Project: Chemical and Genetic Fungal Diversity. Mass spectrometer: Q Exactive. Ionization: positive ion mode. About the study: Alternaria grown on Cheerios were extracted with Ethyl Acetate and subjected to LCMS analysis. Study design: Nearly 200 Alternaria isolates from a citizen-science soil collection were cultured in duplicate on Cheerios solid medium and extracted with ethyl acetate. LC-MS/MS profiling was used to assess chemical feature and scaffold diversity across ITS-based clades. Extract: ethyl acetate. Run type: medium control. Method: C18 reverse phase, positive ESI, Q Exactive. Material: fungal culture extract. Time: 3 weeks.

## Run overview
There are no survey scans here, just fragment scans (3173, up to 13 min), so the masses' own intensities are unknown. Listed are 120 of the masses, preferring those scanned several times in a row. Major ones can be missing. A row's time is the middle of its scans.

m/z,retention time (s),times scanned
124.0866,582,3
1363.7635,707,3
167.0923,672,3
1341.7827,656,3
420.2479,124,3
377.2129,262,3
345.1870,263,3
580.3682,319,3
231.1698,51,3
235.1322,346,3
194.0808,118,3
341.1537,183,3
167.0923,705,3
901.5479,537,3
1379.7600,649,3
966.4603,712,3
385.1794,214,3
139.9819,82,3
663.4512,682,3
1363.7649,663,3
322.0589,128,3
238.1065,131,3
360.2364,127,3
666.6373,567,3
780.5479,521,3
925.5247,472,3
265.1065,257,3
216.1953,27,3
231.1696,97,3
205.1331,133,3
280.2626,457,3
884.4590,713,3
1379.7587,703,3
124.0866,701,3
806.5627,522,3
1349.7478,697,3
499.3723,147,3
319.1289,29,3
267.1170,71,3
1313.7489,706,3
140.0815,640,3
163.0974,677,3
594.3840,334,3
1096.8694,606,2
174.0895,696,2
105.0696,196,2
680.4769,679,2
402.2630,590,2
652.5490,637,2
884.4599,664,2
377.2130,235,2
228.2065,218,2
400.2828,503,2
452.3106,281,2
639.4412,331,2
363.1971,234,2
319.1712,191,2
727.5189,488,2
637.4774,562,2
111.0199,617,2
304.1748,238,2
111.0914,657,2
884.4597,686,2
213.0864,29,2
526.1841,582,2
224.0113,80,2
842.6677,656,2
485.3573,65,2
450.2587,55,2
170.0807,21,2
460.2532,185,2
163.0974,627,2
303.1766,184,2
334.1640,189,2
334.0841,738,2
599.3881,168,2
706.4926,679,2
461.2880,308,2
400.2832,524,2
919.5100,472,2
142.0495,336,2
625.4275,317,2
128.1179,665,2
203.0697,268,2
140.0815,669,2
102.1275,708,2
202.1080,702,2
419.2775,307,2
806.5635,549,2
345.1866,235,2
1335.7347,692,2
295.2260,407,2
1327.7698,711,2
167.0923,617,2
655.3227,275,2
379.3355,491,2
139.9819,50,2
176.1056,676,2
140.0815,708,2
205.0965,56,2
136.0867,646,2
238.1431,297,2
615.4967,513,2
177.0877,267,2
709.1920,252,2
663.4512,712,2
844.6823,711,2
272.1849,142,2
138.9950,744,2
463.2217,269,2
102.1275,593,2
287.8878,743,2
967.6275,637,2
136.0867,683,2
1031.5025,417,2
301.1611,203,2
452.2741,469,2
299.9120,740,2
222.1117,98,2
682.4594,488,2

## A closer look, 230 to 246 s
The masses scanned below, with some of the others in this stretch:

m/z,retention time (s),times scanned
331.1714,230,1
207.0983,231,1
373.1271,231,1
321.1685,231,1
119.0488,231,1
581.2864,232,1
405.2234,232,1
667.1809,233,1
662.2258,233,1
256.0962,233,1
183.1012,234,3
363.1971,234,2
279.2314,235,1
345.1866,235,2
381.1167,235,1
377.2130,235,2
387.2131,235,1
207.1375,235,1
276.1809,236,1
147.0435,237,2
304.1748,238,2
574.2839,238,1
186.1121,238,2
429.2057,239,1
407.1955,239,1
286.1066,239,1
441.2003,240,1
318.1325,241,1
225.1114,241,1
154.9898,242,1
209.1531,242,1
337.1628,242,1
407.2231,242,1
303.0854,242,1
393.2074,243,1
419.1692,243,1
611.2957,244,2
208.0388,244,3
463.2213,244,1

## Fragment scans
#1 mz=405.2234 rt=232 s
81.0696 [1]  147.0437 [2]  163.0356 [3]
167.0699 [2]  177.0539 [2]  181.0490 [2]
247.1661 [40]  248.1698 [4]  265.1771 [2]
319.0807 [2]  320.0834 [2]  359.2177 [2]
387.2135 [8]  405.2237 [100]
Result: Ion C21H34NaO6+, likely [M+Na]+ of C21H34O6; structure open. (p = 0.87). Class: Prenol lipids.
Chance of each structure for C21H34O6 [M+Na]+:
0.10 BCA 6, CC(CCC(O)C(C)(C)O)C1=CCC(C)(O)C1CC1=C(O)C(O)CCC1=O
0.05 Bicycloalternarene B, CC(=CCCC(C)(O)C1CC2=C(CCC(O)C2=O)O1)CCC(O)C(C)(C)O
0.04 Bicycloalternarene A, CC(C)=CCCC(C)(O)C(O)CCC(C)(O)C1CC2=C(CCC(O)C2=O)O1
0.81 something else

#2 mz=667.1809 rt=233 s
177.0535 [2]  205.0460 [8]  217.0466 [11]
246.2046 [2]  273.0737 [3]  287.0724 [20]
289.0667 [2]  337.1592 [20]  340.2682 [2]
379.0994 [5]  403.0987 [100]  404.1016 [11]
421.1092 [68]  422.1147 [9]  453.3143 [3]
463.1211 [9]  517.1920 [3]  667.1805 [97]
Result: Tentatively COc1cc(C=CC(=O)OC2C(O)C(CO)OC2(COC(C)=O)OC2OC(COC(C)=O)C(O)C(O)C2OC(C)=O)ccc1O or a related isomer (C28H36O17, [M+Na]+). (p = 0.51) Class: Carboxylic acids and derivatives.

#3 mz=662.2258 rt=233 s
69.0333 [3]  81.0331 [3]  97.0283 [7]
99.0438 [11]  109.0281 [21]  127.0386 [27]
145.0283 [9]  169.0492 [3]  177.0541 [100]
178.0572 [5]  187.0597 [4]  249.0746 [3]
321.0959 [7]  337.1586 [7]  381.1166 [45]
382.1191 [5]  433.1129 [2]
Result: Elutes with scan 2, and together they fit one molecule, C28H36O17, as [M+Na]+ there and [M+NH4]+ here. That would make the ion C28H40NO17+.

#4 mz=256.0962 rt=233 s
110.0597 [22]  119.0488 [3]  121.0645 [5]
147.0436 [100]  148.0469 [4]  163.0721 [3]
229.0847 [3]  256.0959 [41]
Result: Ion C15H14NO3+, likely [M+H]+ of C15H13NO3; structure open. (p = 1.00). Class: Cinnamic acids and derivatives.
Chance of each structure for C15H13NO3 [M+H]+:
0.18 N,3-bis(4-hydroxyphenyl)prop-2-enamide, O=C(C=Cc1ccc(O)cc1)Nc1ccc(O)cc1
0.04 N-(3-hydroxyphenyl)-3-(4-hydroxyphenyl)prop-2-enamide, O=C(C=Cc1ccc(O)cc1)Nc1cccc(O)c1
0.78 something else

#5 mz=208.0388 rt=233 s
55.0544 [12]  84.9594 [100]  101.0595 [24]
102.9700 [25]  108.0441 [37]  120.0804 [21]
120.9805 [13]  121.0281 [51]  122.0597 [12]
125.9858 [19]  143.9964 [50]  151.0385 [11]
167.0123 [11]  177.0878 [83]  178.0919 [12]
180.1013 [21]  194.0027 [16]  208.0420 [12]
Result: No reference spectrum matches. No confident formula. Low-mass fragments fit 101.0595 C5H9O2+, 55.0544 C4H7+.

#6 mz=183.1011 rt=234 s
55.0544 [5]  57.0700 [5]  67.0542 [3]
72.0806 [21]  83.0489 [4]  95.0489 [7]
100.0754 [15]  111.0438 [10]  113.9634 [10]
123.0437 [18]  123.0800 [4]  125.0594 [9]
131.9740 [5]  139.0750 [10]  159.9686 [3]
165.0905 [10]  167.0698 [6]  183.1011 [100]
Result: Composition C10H15O3+; not identified further. (p = 0.98)

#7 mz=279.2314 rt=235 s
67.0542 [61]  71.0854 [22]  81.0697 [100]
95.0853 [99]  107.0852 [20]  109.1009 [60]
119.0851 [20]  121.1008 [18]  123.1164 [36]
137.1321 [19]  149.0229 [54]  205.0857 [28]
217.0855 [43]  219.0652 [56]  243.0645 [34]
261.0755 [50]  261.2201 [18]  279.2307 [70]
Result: Composition C18H31O2+; not identified further. Possibly formed in the source. (p = 1.00)

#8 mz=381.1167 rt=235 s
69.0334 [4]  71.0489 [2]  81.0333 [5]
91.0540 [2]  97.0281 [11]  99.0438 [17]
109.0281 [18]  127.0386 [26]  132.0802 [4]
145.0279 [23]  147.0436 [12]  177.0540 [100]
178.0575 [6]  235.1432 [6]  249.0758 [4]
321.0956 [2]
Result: Composition C18H21O9+; not identified further. (p = 0.99). Class: Cinnamic acids and derivatives.
Chance of each structure for C18H22O10 [M+H-H2O]+:
0.09 COc1cc(C=CC(=O)OCC2OC(O)C(O)C(OC(C)=O)C2O)ccc1O (in silico)
0.05 COc1cc(C=CC(=O)OC2C(O)OC(CO)C(O)C2OC(C)=O)ccc1O
0.03 COc1cc(C=CC(=O)OCC2OC(O)C(O)C(O)C2OC(C)=O)ccc1O (in silico)
0.83 something else

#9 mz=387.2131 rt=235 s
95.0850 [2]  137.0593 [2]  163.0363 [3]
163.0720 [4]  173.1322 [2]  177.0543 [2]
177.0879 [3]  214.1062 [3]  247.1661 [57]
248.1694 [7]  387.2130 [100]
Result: Ion C21H32NaO5+, likely [M+Na]+ of C21H32O5; structure open. (p = 0.94).
Chance of each structure for C21H32O5 [M+Na]+:
0.21 Talarolutin B, CC1CC(=O)C2=C(O1)OC1(C)CCC3C(C)(C)C(O)CC(O)C3(C)C1C2
0.11 Tricycloalternarene 6a, CC(CCC(O)C(C)(C)O)C1=CCC2(C)OC3=C(CC12)C(=O)CCC3O
0.11 Tricycloalternarene E, CC(CO)CCCC(C)C1=CCC2(C)OC3=C(CC12O)C(=O)C(O)CC3
0.08 Tricycloalternarene 6b, CC(CCC(O)C(C)(C)O)C1=CCC2(C)OC3=C(CC12)C(=O)C(O)CC3
0.49 something else

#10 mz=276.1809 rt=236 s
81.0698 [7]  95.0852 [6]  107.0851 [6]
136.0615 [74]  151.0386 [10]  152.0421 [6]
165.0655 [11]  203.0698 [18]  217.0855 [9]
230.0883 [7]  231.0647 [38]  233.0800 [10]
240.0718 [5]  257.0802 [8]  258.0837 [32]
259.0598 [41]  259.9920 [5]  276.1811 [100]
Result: Tentative composition C13H26NO5+. This scan alone may not settle the call.

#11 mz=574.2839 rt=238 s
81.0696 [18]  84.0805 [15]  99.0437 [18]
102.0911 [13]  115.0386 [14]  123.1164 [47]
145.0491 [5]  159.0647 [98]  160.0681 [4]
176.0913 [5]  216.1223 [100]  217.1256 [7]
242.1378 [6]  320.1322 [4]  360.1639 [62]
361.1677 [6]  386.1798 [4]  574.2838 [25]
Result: Tentative composition C27H44NO12+. (p = 0.78)

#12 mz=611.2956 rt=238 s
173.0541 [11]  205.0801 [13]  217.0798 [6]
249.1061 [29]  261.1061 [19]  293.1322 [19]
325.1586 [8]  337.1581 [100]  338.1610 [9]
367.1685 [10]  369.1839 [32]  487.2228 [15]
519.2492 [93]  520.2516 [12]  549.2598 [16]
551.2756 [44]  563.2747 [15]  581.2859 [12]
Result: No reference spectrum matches. No confident formula. Mass differences fit CH2O to 581.2859, C2H4O2 to 551.2756.

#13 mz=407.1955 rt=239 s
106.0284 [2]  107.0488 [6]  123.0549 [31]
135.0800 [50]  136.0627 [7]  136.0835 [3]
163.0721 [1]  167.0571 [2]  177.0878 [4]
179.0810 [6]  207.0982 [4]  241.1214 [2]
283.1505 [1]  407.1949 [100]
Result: Tentative composition C24H27N2O4+. (p = 0.69).
Chance of each structure for C24H27N2O4 [M]+:
0.15 CC(C)(c1ccc(O)cc1)c1ccc(OCC(O)C[n+]2cccc(C(N)=O)c2)cc1 (in silico)
0.85 something else

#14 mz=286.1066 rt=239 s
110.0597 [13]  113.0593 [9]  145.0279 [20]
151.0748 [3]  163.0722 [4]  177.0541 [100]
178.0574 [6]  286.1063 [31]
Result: Ion C16H16NO4+, likely [M+H]+ of C16H15NO4; structure open. (p = 1.00) Class: Cinnamic acids and derivatives.

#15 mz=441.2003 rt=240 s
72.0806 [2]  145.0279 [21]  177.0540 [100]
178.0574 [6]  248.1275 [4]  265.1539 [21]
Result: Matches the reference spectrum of Diferuloyl putrescine. Formula C24H28N2O6, ion [M+H]+, structure COc1cc(C=CC(=O)NCCCCNC(=O)C=Cc2ccc(O)c(OC)c2)ccc1O. Compound class: Benzenoids / Phenols.

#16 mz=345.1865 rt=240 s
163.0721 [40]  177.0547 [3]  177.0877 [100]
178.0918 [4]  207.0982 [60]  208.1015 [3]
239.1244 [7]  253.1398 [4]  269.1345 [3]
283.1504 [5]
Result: Tentative composition C13H25N6O5+. Another ion of the same compound would help confirm this. (p = 0.86)

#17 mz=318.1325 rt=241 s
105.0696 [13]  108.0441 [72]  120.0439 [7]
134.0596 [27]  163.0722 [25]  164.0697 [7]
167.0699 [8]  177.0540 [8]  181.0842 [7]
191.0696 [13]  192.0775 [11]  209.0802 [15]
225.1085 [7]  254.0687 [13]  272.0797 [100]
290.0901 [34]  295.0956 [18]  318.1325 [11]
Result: Tentative composition C17H20NO5+. This spectrum alone may not be enough to confirm it. Much of the strong signal is not assigned to this ion.

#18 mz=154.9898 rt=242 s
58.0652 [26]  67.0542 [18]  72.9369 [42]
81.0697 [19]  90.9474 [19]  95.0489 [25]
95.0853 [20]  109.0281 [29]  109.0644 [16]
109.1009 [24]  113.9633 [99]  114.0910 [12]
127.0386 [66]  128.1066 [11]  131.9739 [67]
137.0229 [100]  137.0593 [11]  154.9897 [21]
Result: Likely iron adduct ion: FeC4H7N2O+. (p = 0.93)

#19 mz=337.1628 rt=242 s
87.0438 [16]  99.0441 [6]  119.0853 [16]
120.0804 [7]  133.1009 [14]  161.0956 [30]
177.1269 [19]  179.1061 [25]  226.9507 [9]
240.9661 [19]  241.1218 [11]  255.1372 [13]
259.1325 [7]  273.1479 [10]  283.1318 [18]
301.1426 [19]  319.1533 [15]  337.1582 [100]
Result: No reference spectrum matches. Candidate ion formulas, none certain: C18H25O6+ 0.89. Top candidate: [M+H]+ of C18H24O6. Mass differences fit H2O to 319.1533, 2 H2O to 301.1426, 3 H2O to 283.1318, CH2O2 + H2O to 273.1479. Low-mass fragments fit 133.1009 C10H13+, 119.0853 C9H11+, 99.0441 C5H7O2+, 87.0438 C4H7O2+.

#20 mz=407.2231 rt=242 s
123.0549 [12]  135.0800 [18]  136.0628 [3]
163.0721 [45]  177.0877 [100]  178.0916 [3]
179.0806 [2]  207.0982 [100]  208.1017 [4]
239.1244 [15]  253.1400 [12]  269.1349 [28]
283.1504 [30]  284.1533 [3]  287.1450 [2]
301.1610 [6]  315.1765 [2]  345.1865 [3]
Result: Ion C15H31N6O7+, likely [M+H]+ of C15H30N6O7; structure open. (p = 0.75).
Chance of each structure for C15H30N6O7 [M+H]+:
0.49 COCOCN(COC)c1nc(N(CO)COC)nc(N(COC)COC)n1
0.51 something else

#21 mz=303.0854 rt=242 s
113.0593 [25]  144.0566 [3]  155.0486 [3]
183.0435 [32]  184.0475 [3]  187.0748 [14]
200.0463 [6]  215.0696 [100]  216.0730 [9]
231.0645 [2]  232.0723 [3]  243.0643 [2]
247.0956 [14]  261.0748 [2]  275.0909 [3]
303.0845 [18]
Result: Tentatively COc1cc(C=O)cc(-c2cc(C=O)cc(OC)c2O)c1O or a related isomer (C16H14O6, [M+H]+). (p = 0.51).
Chance of each structure for C16H14O6 [M+H]+:
0.42 COc1cc(C=O)cc(-c2cc(C=O)cc(OC)c2O)c1O
0.58 something else

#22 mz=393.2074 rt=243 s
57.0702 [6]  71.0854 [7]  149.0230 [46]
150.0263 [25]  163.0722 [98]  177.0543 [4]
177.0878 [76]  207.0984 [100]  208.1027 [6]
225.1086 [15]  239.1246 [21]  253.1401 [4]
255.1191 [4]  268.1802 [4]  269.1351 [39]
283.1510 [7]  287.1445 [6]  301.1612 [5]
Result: Tentatively COCOCN(CO)c1nc(N(CO)COC)nc(N(COC)COC)n1 or a related isomer (C14H28N6O7, [M+H]+). (p = 0.51).
Chance of each structure for C14H28N6O7 [M+H]+:
0.33 COCOCN(CO)c1nc(N(CO)COC)nc(N(COC)COC)n1
0.67 something else

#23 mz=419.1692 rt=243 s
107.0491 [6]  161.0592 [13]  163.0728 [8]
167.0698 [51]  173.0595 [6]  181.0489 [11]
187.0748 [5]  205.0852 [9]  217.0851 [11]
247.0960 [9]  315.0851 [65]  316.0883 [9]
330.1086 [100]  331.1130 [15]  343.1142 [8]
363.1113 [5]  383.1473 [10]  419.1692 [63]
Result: [M+H]+ of C22H26O8; best candidate, uncertain: syringaresinol, COc1cc(C2OCC3C(c4cc(OC)c(O)c(OC)c4)OCC23)cc(OC)c1O. (p = 0.65).
Chance of each structure for C22H26O8 [M+H]+:
0.65 syringaresinol, COc1cc(C2OCC3C(c4cc(OC)c(O)c(OC)c4)OCC23)cc(OC)c1O
0.35 something else

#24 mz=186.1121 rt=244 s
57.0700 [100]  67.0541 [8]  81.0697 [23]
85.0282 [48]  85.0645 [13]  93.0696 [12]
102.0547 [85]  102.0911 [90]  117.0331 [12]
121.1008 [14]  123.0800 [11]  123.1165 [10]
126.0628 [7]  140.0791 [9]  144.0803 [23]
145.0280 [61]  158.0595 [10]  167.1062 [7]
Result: Ion C9H16NO3+, likely [M+H]+ of C9H15NO3; structure open. (p = 0.80)

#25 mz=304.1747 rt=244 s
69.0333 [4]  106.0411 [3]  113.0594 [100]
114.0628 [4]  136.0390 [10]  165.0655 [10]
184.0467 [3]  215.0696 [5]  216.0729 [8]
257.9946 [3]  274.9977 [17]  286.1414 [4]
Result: Tentatively C=C(C)C(=O)OCCOCCOCCOC(=O)C(=C)C or a related isomer (C14H22O6, [M+NH4]+). (p = 0.52).
Chance of each structure for C14H22O6 [M+NH4]+:
0.44 C=C(C)C(=O)OCCOCCOCCOC(=O)C(=C)C
0.56 something else

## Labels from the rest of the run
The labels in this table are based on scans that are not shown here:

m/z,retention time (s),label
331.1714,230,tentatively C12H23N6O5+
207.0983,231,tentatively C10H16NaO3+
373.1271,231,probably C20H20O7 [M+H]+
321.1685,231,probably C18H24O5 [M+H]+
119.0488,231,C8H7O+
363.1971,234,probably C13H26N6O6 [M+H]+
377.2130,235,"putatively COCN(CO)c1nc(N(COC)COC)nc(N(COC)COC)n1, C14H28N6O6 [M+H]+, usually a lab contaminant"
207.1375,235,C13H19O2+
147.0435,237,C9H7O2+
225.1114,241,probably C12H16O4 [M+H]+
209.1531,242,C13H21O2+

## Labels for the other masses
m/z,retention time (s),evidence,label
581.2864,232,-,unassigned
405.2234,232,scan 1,probably C21H34O6 [M+Na]+
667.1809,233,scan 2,"tentatively COc1cc(C=CC(=O)OC2C(O)C(CO)OC2(COC(C)=O)OC2OC(COC(C)=O)C(O)C(O)C2OC(C)=O)ccc1O or an isomer, C28H36O17 [M+Na]+"
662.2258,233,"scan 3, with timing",probably [M+NH4]+ of the molecule that gives 667.1809 (C28H36O17)
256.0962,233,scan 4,probably C15H13NO3 [M+H]+
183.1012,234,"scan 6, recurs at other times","C10H15O3+ (perhaps background, or a peak's tail)"
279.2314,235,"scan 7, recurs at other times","C18H31O2+ (perhaps background, or a peak's tail)"
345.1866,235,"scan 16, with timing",probably [M+H-H2O]+ of the molecule that gives 363.1971 (C13H26N6O6)
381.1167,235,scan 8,C18H21O9+
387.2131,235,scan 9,probably C21H32O5 [M+Na]+
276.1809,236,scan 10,tentatively C13H26NO5+
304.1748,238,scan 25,"tentatively C=C(C)C(=O)OCCOCCOCCOC(=O)C(=C)C or an isomer, C14H22O6 [M+NH4]+, usually a lab contaminant"
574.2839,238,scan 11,tentatively C27H44NO12+
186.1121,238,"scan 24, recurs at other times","probably C9H15NO3 [M+H]+ (perhaps background, or a peak's tail)"
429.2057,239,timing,probably [M+Na]+ of the molecule that gives 407.2231 (C15H30N6O7)
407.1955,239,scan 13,tentatively C24H27N2O4+
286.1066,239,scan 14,probably C16H15NO4 [M+H]+
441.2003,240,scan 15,"putatively Diferuloyl putrescine, C24H28N2O6 [M+H]+"
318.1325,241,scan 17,tentatively C17H20NO5+ (the spectrum may be mixed)
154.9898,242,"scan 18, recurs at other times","probably an iron adduct ion (perhaps background, or a peak's tail)"
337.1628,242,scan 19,unassigned
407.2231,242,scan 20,probably C15H30N6O7 [M+H]+
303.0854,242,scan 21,"tentatively COc1cc(C=O)cc(-c2cc(C=O)cc(OC)c2O)c1O or an isomer, C16H14O6 [M+H]+"
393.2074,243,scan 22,"tentatively COCOCN(CO)c1nc(N(CO)COC)nc(N(COC)COC)n1 or an isomer, C14H28N6O7 [M+H]+, usually a lab contaminant"
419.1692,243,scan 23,"tentatively syringaresinol, C22H26O8 [M+H]+"
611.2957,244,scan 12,unassigned
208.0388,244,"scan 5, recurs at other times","unassigned (perhaps background, or a peak's tail)"
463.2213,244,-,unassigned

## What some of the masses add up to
- At 233 s, 2 masses probably come from one molecule, tentatively COc1cc(C=CC(=O)OC2C(O)C(CO)OC2(COC(C)=O)OC2OC(COC(C)=O)C(O)C(O)C2OC(C)=O)ccc1O or an isomer (C28H36O17): 667.1809 [M+Na]+ and 662.2258 [M+NH4]+.
- At 234 s, 2 masses probably come from one molecule, C13H26N6O6: 363.1971 [M+H]+ and 345.1866 [M+H-H2O]+.
- At 242 s, 2 masses probably come from one molecule, C15H30N6O7: 407.2231 [M+H]+ and 429.2057 [M+Na]+.